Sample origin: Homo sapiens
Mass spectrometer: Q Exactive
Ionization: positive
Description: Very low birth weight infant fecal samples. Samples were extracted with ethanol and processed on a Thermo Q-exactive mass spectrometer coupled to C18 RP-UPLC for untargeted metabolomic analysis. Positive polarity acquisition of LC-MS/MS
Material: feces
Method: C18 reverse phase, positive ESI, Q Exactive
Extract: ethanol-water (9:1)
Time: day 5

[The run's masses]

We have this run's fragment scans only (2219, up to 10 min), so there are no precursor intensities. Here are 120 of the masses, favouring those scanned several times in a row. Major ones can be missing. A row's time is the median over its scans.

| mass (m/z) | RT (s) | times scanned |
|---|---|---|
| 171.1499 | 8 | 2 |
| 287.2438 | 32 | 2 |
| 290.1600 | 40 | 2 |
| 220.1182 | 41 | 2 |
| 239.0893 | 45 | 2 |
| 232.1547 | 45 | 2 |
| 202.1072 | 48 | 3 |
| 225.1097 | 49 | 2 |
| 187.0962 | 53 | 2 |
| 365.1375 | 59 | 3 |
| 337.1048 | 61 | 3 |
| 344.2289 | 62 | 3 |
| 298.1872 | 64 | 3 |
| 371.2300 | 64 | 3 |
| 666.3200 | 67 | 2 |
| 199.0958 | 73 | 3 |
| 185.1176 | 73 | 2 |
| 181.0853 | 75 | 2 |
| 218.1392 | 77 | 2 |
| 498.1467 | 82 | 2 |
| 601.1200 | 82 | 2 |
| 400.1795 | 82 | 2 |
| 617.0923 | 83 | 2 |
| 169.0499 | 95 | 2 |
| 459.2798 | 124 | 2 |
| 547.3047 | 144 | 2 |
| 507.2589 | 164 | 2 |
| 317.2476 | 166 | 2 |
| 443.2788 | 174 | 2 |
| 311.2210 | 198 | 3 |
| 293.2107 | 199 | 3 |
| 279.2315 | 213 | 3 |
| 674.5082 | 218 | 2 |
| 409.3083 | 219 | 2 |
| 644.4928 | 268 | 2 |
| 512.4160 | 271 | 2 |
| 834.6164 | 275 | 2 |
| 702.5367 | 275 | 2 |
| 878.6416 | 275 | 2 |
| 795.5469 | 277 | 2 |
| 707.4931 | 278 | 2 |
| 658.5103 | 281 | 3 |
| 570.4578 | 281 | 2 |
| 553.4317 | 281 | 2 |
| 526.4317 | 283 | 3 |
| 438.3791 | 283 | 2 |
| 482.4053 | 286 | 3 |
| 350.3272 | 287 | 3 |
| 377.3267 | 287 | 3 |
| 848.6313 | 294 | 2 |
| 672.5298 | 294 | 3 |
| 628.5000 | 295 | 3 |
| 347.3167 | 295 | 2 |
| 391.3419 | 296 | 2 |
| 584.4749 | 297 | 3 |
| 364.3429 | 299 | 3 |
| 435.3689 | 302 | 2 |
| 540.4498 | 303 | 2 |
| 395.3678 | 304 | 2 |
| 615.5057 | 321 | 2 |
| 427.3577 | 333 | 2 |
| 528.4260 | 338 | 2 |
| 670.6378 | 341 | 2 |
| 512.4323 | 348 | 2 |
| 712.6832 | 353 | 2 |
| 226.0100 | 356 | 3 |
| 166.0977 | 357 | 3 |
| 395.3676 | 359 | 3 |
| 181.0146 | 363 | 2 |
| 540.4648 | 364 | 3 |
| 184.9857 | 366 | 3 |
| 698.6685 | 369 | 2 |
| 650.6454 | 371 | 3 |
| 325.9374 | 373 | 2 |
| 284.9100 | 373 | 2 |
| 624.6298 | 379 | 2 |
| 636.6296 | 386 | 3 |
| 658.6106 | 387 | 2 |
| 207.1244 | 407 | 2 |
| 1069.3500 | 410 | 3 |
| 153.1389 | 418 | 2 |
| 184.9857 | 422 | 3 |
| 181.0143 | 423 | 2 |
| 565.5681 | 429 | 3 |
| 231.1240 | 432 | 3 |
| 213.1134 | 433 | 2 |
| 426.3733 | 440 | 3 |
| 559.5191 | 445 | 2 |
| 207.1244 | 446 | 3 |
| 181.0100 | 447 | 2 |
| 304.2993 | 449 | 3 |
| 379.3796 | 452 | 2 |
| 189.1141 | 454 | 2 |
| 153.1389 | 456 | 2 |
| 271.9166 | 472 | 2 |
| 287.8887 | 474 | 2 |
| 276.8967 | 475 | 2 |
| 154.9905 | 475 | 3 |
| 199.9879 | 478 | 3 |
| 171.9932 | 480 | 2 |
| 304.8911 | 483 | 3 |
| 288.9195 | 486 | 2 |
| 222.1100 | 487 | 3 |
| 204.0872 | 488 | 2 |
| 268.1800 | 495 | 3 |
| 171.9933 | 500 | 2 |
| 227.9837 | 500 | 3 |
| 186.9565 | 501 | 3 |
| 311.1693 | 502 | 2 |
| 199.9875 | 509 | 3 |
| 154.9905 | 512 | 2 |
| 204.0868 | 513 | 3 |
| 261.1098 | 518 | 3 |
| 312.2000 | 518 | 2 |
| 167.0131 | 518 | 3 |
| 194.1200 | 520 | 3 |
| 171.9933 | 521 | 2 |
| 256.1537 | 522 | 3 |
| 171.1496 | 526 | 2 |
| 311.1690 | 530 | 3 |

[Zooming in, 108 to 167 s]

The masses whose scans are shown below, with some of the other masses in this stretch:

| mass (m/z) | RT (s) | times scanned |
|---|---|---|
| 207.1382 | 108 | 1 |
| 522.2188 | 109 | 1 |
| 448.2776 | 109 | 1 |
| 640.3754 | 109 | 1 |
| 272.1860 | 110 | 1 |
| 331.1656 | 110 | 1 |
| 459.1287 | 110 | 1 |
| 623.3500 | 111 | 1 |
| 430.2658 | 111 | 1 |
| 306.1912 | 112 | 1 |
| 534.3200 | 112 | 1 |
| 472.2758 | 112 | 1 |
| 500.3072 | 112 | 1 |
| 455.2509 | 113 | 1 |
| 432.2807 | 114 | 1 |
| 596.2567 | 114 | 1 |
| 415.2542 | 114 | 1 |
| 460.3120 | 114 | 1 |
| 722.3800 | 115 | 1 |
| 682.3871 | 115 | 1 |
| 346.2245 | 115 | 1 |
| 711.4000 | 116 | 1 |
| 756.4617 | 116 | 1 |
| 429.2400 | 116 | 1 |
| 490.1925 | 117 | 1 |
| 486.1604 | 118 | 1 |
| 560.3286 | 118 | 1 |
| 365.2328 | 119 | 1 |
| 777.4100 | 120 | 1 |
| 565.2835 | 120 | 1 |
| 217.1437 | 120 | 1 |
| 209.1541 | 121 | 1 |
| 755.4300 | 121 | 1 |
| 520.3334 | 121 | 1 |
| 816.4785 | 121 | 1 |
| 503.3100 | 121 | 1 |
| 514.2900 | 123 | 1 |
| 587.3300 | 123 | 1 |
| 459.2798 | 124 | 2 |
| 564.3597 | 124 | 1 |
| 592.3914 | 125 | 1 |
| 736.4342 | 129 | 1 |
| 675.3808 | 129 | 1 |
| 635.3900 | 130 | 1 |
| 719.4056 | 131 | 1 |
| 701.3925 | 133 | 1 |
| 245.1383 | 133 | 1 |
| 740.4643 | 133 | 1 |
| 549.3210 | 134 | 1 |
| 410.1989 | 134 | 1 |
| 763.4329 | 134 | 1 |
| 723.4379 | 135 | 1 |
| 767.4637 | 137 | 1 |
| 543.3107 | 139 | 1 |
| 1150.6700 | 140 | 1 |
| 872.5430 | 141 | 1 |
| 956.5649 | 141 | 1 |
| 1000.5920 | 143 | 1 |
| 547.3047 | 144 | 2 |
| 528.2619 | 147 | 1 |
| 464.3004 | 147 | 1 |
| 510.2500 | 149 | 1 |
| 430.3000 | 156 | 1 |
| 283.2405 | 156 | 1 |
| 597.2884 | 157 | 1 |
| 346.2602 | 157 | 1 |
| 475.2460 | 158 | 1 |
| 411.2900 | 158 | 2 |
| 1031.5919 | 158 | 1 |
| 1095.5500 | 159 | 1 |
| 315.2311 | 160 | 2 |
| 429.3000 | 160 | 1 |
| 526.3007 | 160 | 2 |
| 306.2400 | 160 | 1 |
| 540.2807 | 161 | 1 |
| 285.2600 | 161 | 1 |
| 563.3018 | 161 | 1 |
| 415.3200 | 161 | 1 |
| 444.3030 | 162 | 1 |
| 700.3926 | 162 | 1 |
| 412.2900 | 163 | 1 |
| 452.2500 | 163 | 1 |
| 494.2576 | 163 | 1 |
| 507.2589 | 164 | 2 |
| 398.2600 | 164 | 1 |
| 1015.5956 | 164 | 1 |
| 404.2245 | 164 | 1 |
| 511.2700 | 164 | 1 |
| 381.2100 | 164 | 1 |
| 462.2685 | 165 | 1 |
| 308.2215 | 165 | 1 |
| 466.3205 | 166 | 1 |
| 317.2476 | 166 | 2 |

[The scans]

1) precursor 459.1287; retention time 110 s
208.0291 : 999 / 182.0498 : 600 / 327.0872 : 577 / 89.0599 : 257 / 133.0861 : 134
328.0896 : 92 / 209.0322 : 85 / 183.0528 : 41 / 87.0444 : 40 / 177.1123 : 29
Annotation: Likely CSc1nc(NC(=O)NC(C(=O)O)C(C)O)c2ncn(C3OC(CO)C(O)C3O)c2n1 (C16H22N6O8S, [M+H]+). Likely class: Purine nucleosides.
Annotated peaks: 89.0599 C4H9O2+ | 133.0861 C6H13O3+ | 182.0498 C6H8N5S+ | 208.0291 C7H6N5OS+ | 327.0872 C11H15N6O4S+ from *n1cnc2c(NC(=O)NC(C(=O)O)C(C)O)nc(SC)nc21
Chance of each structure for C16H22N6O8S [M+H]+: CSc1nc(NC(=O)NC(C(=O)O)C(C)O)c2ncn(C3OC(CO)C(O)C3O)c2n1 0.73 | something else 0.27

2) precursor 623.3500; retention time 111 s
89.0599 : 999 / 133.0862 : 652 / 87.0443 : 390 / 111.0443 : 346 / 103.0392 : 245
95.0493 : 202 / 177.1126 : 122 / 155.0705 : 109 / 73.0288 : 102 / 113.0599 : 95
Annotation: Fragments with one fitting formula: 103.0392 C4H7O3+, 89.0599 C4H9O2+, 87.0443 C4H7O2+, 73.0288 C3H5O2+.

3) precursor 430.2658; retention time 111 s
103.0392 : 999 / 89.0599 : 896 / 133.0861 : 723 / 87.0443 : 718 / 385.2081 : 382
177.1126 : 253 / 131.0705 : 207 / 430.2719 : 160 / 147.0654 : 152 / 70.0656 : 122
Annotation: Likely formula C18H36O10 ([M+NH4]+, ion C18H40NO10+).
Annotated peaks: 87.0443 C4H7O2+ | 89.0599 C4H9O2+ | 103.0392 C4H7O3+ | 131.0705 C6H11O3+ | 133.0861 C6H13O3+ | 147.0654 C6H11O4+ | 177.1126 C8H17O4+ | 385.2081 C16H33O10+
Chance of each structure for C18H36O10 [M+NH4]+: CCOC(=O)COCCOCCOCCOCCOCCOCCOCCO 0.35 | COC(=O)CCOCCOCCOCCOCCOCCOCCOCCO 0.13 | something else 0.52

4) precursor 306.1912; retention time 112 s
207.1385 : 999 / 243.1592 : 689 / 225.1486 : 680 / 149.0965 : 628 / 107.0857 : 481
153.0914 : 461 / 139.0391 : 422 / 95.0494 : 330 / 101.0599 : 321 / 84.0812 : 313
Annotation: The ion is C14H28NO6+.
Annotated peaks: 95.0494 C6H7O+ | 101.0599 C5H9O2+ | 107.0857 C8H11+ | 139.0391 C7H7O3+ | 149.0965 C10H13O+ | 153.0914 C9H13O2+ | 207.1385 C13H19O2+ | 225.1486 C13H21O3+ | 243.1592 C13H23O4+

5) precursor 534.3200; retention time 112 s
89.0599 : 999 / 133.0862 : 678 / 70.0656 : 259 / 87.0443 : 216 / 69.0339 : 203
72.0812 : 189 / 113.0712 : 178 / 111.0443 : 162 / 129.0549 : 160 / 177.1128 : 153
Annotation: Fragments with one fitting formula: 113.0712 C5H9N2O+, 89.0599 C4H9O2+, 87.0443 C4H7O2+, 72.0812 C4H10N+, 70.0656 C4H8N+, 69.0339 C4H5O+.

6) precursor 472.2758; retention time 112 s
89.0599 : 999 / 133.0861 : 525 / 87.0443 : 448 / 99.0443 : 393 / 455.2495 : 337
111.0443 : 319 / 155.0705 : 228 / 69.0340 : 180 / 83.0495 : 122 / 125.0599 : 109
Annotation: Likely formula C20H38O11 ([M+NH4]+, ion C20H42NO11+).
Annotated peaks: 69.0340 C4H5O+ | 83.0495 C5H7O+ | 87.0443 C4H7O2+ | 89.0599 C4H9O2+ | 99.0443 C5H7O2+ | 111.0443 C6H7O2+ | 125.0599 C7H9O2+ | 133.0861 C6H13O3+ | 155.0705 C8H11O3+ | 455.2495 C20H39O11+
Chance of each structure for C20H38O11 [M+NH4]+: OCCOCCOCCOCCOC1COC2C(OCCOCCOCCO)COC12 (in silico) 0.12 | OCCOCCOCCOCCOC=COC=COCCOCCOCCOCCO (in silico) 0.03 | something else 0.85

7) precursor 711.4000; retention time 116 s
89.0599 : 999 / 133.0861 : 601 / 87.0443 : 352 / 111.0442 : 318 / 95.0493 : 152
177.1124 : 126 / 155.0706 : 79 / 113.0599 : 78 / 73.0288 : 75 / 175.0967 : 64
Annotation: Fragments with one fitting formula: 89.0599 C4H9O2+, 87.0443 C4H7O2+, 73.0288 C3H5O2+.

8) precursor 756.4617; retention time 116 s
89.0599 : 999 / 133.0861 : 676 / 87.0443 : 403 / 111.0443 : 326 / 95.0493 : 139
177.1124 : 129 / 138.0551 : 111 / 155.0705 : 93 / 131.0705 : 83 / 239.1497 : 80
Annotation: Fragments with one fitting formula: 89.0599 C4H9O2+, 87.0443 C4H7O2+.

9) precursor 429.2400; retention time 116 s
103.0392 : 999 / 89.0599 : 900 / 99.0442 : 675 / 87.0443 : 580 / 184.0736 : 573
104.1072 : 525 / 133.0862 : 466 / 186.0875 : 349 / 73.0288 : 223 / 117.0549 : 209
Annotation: Fragments with one fitting formula: 117.0549 C5H9O3+, 104.1072 C5H14NO+, 103.0392 C4H7O3+, 89.0599 C4H9O2+, 87.0443 C4H7O2+, 73.0288 C3H5O2+. Ranked ion formulas (unconfirmed): C24H33N2O5+, score 0.18.

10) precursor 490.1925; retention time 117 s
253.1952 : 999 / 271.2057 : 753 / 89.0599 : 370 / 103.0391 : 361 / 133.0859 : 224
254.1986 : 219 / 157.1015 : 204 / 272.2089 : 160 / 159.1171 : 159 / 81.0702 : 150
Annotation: Fragments with one fitting formula: 159.1171 C12H15+, 157.1015 C12H13+, 103.0391 C4H7O3+, 89.0599 C4H9O2+, 81.0702 C6H9+.

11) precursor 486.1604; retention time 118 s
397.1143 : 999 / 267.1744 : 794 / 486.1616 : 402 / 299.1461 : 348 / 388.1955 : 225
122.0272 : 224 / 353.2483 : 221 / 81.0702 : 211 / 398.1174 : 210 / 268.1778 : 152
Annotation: Fragments with one fitting formula: 81.0702 C6H9+.

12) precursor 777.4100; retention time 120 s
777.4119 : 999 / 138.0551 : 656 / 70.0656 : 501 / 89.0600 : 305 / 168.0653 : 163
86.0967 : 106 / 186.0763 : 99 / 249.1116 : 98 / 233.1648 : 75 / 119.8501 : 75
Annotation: Fragments with one fitting formula: 89.0600 C4H9O2+, 86.0967 C5H12N+, 70.0656 C4H8N+.

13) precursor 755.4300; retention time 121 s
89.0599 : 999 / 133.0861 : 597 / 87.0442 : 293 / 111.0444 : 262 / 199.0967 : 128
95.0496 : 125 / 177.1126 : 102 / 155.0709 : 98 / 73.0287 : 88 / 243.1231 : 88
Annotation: Fragments with one fitting formula: 155.0709 C8H11O3+, 95.0496 C6H7O+, 89.0599 C4H9O2+, 87.0442 C4H7O2+, 73.0287 C3H5O2+.

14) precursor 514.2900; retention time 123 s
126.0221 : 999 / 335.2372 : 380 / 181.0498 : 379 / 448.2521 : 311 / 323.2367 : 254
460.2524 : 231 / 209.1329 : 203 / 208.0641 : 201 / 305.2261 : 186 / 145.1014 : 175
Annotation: Fragments with one fitting formula: 145.1014 C11H13+.

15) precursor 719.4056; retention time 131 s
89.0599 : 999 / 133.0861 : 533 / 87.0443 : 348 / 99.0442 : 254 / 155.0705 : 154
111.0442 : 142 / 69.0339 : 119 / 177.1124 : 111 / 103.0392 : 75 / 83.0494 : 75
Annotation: Best ion formula, uncertain: C32H63O17+. This ion alone may not settle the call.
Annotated peaks: 69.0339 C4H5O+ | 83.0494 C5H7O+ | 87.0443 C4H7O2+ | 89.0599 C4H9O2+ | 99.0442 C5H7O2+ | 103.0392 C4H7O3+ | 111.0442 C6H7O2+ | 133.0861 C6H13O3+ | 155.0705 C8H11O3+ | 177.1124 C8H17O4+

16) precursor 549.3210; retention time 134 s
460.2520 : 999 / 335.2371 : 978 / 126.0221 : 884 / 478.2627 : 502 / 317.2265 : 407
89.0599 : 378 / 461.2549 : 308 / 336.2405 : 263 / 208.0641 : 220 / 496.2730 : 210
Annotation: Best ion formula, uncertain: C26H49N2O8S+. This ion alone may not settle the call.
Annotated peaks: 89.0599 C4H9O2+ | 126.0221 C2H8NO3S+ | 208.0641 C7H14NO4S+ | 317.2265 C16H33N2O2S+ | 460.2520 C26H38NO4S+ | 478.2627 C26H40NO5S+ | 496.2730 C26H42NO6S+

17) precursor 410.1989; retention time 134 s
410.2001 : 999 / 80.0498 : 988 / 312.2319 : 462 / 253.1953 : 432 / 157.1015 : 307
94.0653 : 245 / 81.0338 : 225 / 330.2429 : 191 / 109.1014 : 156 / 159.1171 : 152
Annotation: Losses from the precursor: SO3 to 330.2429. Fragments with one fitting formula: 159.1171 C12H15+, 157.1015 C12H13+, 109.1014 C8H13+, 94.0653 C6H8N+, 81.0338 C5H5O+, 80.0498 C5H6N+. Ranked ion formulas (unconfirmed): C21H32NO5S+, score 0.18.

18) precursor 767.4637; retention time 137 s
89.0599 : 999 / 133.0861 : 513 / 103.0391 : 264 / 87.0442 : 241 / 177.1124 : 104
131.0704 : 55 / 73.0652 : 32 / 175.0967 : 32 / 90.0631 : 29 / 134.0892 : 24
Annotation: Likely HO-PEG17-OH, OCCOCCOCCOCCOCCOCCOCCOCCOCCOCCOCCOCCOCCOCCOCCOCCOCCO (C34H70O18, [M+H]+). Likely class: Organooxygen compounds.
Annotated peaks: 87.0442 C4H7O2+ | 89.0599 C4H9O2+ from *CCOCCO | 103.0391 C4H7O3+ | 131.0704 C6H11O3+ | 133.0861 C6H13O3+ from *CCOCCOCCO | 177.1124 C8H17O4+ from *CCOCCOCCOCCO
Chance of each structure for C34H70O18 [M+H]+: HO-PEG17-OH, OCCOCCOCCOCCOCCOCCOCCOCCOCCOCCOCCOCCOCCOCCOCCOCCOCCO 0.80 | something else 0.20

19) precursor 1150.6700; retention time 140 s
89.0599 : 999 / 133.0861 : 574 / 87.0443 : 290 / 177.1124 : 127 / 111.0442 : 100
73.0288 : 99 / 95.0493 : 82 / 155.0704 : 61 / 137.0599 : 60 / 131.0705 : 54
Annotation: Fragments with one fitting formula: 89.0599 C4H9O2+, 87.0443 C4H7O2+, 73.0288 C3H5O2+.

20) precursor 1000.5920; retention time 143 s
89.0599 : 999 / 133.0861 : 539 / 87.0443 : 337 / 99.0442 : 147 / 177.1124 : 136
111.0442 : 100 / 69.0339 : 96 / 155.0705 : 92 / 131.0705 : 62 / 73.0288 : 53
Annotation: Fragments with one fitting formula: 89.0599 C4H9O2+, 87.0443 C4H7O2+, 73.0288 C3H5O2+, 69.0339 C4H5O+.

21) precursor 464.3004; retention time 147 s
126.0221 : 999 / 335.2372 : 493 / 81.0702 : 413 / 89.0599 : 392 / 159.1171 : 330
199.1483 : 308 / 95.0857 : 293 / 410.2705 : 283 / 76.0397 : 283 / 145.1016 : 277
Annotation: The ion is C26H42NO6+. This ion alone may not settle the call.
Annotated peaks: 76.0397 C2H6NO2+ | 81.0702 C6H9+ | 95.0857 C7H11+ | 145.1016 C11H13+ | 159.1171 C12H15+ | 199.1483 C15H19+ | 335.2372 C24H31O+ | 410.2705 C26H36NO3+

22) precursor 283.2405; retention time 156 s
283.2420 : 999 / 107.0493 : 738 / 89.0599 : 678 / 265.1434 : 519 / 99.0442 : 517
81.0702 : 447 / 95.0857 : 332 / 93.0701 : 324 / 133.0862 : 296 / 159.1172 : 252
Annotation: Best ion formula, uncertain: C21H31+. May be an in-source fragment.

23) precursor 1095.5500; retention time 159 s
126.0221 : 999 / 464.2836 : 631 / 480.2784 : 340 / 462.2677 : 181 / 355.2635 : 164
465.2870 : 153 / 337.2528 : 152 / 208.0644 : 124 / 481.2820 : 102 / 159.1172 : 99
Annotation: Fragments with one fitting formula: 159.1172 C12H15+.

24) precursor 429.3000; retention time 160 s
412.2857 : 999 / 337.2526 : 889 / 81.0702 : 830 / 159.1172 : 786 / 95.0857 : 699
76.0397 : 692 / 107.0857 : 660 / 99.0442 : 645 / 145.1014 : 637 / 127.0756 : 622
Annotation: The ion is C27H41O4+. Likely class: Steroids and steroid derivatives.
Annotated peaks: 81.0702 C6H9+ | 95.0857 C7H11+ | 99.0442 C5H7O2+ | 107.0857 C8H11+ | 127.0756 C7H11O2+ | 145.1014 C11H13+ | 159.1172 C12H15+ | 337.2526 C24H33O+

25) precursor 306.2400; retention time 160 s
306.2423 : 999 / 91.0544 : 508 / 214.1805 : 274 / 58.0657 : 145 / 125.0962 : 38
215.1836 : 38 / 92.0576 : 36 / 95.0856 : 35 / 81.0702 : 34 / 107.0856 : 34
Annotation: Fragments with one fitting formula: 95.0856 C7H11+, 91.0544 C7H7+, 81.0702 C6H9+, 58.0657 C3H8N+.

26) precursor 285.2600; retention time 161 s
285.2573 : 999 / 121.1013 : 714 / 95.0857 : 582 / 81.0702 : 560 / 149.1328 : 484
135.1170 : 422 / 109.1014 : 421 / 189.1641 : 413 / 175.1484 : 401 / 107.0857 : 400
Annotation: Fragments with one fitting formula: 149.1328 C11H17+, 81.0702 C6H9+.

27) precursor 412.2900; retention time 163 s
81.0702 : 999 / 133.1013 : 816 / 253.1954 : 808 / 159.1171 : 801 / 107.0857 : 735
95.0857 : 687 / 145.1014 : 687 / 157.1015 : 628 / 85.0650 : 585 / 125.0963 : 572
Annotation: Fragments with one fitting formula: 159.1171 C12H15+, 157.1015 C12H13+, 145.1014 C11H13+, 133.1013 C10H13+, 107.0857 C8H11+, 95.0857 C7H11+, 81.0702 C6H9+. Ranked ion formulas (unconfirmed): C19H42NO8+, score 0.26; C23H42NO3S+, score 0.18.

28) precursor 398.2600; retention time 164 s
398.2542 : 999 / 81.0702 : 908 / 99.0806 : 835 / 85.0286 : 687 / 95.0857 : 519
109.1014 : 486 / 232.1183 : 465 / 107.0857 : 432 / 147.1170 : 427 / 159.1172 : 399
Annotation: Fragments with one fitting formula: 159.1172 C12H15+, 147.1170 C11H15+, 109.1014 C8H13+, 107.0857 C8H11+, 95.0857 C7H11+, 85.0286 C4H5O2+, 81.0702 C6H9+.

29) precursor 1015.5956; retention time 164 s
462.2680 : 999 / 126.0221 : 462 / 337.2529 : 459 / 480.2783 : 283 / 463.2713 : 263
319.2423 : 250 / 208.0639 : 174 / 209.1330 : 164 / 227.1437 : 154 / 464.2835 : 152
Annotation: Unassigned.

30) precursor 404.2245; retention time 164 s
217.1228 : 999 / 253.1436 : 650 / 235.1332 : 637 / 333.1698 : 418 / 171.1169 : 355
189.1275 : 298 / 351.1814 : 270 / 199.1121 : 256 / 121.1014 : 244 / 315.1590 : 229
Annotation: Fragments with one fitting formula: 171.1169 C13H15+, 121.1014 C9H13+.

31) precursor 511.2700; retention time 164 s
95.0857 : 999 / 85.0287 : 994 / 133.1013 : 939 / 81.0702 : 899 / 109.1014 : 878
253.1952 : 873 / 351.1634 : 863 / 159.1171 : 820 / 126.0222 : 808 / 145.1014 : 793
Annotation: Best ion formula, uncertain: C27H43O7S+.
Annotated peaks: 81.0702 C6H9+ | 85.0287 C4H5O2+ | 95.0857 C7H11+ | 109.1014 C8H13+ | 133.1013 C10H13+ | 145.1014 C11H13+ | 159.1171 C12H15+ | 253.1952 C19H25+ | 351.1634 C19H27O4S+

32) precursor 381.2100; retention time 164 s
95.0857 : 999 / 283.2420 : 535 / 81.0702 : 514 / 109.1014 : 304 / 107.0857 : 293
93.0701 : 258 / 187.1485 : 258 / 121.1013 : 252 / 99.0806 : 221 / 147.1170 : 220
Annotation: Ranked ion formulas (unconfirmed): C21H33O4S+, score 0.68. Top candidate: [M+H]+ of C21H32O4S. Assuming C21H33O4S+: fragments: 283.2420 C21H31+, 187.1485 C14H19+, 147.1170 C11H15+, 121.1013 C9H13+, 109.1014 C8H13+, 107.0857 C8H11+, 99.0806 C6H11O+, 95.0857 C7H11+, 93.0701 C7H9+, 81.0702 C6H9+.

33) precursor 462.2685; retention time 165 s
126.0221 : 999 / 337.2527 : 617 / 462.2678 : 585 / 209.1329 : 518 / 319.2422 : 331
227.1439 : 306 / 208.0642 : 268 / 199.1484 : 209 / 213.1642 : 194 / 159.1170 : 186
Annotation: Best ion formula, uncertain: C26H40NO4S+.
Annotated peaks: 126.0221 C2H8NO3S+ | 159.1170 C12H15+ | 199.1484 C15H19+ | 208.0642 C7H14NO4S+ | 209.1329 C16H17+ | 213.1642 C16H21+ | 227.1439 C16H19O+ | 319.2422 C24H31+ | 337.2527 C24H33O+ | 462.2678 C26H40NO4S+ (precursor)

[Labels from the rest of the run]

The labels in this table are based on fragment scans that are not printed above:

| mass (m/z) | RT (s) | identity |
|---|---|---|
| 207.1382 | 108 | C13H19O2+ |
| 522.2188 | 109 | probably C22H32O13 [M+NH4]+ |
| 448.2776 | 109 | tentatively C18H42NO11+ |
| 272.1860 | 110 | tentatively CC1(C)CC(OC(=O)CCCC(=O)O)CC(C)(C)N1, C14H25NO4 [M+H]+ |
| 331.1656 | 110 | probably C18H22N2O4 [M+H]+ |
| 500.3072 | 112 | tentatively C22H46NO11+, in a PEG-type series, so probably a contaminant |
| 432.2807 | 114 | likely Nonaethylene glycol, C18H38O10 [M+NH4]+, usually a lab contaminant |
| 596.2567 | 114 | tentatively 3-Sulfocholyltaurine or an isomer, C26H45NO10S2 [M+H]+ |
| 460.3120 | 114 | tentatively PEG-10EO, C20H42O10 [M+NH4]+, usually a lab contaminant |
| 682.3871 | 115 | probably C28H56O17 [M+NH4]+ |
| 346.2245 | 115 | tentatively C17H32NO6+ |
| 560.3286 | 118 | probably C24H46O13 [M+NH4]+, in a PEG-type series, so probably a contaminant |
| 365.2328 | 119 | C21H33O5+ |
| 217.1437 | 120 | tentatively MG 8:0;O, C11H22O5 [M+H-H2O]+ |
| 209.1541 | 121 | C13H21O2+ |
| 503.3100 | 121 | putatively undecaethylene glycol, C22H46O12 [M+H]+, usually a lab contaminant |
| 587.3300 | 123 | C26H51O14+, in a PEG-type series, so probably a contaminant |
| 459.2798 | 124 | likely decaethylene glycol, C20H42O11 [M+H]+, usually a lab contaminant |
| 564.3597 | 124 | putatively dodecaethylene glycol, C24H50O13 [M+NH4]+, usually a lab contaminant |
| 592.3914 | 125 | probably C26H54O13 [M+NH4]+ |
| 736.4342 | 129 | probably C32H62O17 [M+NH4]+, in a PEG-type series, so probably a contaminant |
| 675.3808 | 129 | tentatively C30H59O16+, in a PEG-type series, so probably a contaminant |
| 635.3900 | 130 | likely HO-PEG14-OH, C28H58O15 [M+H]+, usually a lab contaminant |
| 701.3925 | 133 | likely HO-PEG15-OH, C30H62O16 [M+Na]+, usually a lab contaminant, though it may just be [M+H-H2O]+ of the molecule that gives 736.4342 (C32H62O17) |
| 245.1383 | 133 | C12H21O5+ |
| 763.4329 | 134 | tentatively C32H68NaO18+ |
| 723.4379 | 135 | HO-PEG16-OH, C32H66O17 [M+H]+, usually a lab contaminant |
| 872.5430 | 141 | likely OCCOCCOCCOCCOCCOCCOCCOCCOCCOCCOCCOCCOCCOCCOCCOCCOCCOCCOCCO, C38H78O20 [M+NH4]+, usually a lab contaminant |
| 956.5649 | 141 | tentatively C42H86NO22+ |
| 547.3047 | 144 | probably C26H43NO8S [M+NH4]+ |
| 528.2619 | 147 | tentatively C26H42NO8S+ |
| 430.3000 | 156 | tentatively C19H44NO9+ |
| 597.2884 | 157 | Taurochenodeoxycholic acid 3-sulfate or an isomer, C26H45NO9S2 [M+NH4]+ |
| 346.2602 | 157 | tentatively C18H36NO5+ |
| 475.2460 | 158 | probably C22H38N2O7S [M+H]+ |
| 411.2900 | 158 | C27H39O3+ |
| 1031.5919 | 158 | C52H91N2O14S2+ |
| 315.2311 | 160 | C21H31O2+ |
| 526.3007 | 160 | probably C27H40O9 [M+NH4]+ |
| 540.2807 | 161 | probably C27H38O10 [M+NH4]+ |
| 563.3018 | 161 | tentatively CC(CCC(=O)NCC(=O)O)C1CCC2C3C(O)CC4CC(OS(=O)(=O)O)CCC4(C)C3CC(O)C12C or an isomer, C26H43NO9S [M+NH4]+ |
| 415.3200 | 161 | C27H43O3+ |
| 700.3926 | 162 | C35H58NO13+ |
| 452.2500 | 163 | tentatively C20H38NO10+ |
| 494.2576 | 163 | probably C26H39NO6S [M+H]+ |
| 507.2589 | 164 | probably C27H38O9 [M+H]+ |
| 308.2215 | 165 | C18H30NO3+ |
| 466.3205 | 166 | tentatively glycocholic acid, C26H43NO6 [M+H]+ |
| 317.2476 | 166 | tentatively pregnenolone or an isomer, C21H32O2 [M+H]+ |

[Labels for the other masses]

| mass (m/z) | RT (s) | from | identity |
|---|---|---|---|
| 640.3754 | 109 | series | probably an ethoxylated polymer, in a series 44.026 Da apart in neutral mass |
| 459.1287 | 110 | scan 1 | likely CSc1nc(NC(=O)NC(C(=O)O)C(C)O)c2ncn(C3OC(CO)C(O)C3O)c2n1, C16H22N6O8S [M+H]+ |
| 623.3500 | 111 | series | probably an ethoxylated polymer, in a series 44.026 Da apart in neutral mass |
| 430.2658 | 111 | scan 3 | probably C18H36O10 [M+NH4]+ |
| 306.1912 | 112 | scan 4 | C14H28NO6+ |
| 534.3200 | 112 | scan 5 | not assigned |
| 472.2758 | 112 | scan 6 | probably C20H38O11 [M+NH4]+, in a PEG-type series, so probably a contaminant |
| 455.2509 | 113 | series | probably an ethoxylated polymer, in a series 44.026 Da apart in neutral mass |
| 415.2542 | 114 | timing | probably [M+H]+ of the molecule that gives 432.2807 (likely Nonaethylene glycol), usually a lab contaminant |
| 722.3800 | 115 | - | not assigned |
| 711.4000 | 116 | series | probably an ethoxylated polymer, in a series 44.026 Da apart in neutral mass |
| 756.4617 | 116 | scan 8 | not assigned |
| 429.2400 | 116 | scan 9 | not assigned |
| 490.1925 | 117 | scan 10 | not assigned |
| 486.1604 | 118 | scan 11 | not assigned |
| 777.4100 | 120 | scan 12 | not assigned |
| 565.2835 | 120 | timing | probably [M+Na]+ of the molecule that gives 560.3286 (C24H46O13), in a PEG-type series, so probably a contaminant |
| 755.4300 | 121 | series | probably an ethoxylated polymer, in a series 44.026 Da apart in neutral mass |
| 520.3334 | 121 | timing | probably [M+NH4]+ of the molecule that gives 503.3100 (putatively undecaethylene glycol), usually a lab contaminant |
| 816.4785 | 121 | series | probably an ethoxylated polymer, in a series 44.026 Da apart in neutral mass |
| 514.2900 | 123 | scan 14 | not assigned |
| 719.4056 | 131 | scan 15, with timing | probably [M+H]+ of the molecule that gives 736.4342 (C32H62O17), in a PEG-type series, so probably a contaminant |
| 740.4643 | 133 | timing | probably [M+NH4]+ of the molecule that gives 723.4379 (HO-PEG16-OH), usually a lab contaminant |
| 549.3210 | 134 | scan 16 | tentatively C26H49N2O8S+ |
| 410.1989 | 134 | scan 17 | not assigned |
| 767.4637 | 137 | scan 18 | likely HO-PEG17-OH, C34H70O18 [M+H]+, usually a lab contaminant |
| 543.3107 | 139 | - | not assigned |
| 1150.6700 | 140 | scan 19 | not assigned |
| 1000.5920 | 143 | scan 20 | not assigned |
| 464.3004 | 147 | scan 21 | probably C26H42NO6+ |
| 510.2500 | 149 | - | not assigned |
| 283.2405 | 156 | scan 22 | tentatively C21H31+ |
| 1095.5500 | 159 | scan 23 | not assigned |
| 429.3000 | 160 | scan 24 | C27H41O4+ |
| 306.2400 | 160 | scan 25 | not assigned |
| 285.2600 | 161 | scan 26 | not assigned |
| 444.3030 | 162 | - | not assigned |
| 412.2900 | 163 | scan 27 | not assigned |
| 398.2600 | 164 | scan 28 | not assigned |
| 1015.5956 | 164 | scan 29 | not assigned |
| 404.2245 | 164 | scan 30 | not assigned |
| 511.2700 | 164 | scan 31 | tentatively C27H43O7S+ |
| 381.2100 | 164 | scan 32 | not assigned |
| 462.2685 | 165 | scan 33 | tentatively C26H40NO4S+ |

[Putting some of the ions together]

- At 114 s, 2 masses probably come from one molecule, likely Nonaethylene glycol (C18H38O10), usually a lab contaminant: 432.2807 [M+NH4]+ and 415.2542 [M+H]+.
- At 118 s, 2 masses probably come from one molecule, C24H46O13, in a PEG-type series, so probably a contaminant: 560.3286 [M+NH4]+ and 565.2835 [M+Na]+.
- At 121 s, 2 masses probably come from one molecule, putatively undecaethylene glycol (C22H46O12), usually a lab contaminant: 503.3100 [M+H]+ and 520.3334 [M+NH4]+.
- At 129 s, 2 masses probably come from one molecule, C32H62O17, in a PEG-type series, so probably a contaminant: 736.4342 [M+NH4]+ and 719.4056 [M+H]+.
- At 135 s, 2 masses probably come from one molecule, HO-PEG16-OH (C32H66O17), usually a lab contaminant: 723.4379 [M+H]+ and 740.4643 [M+NH4]+.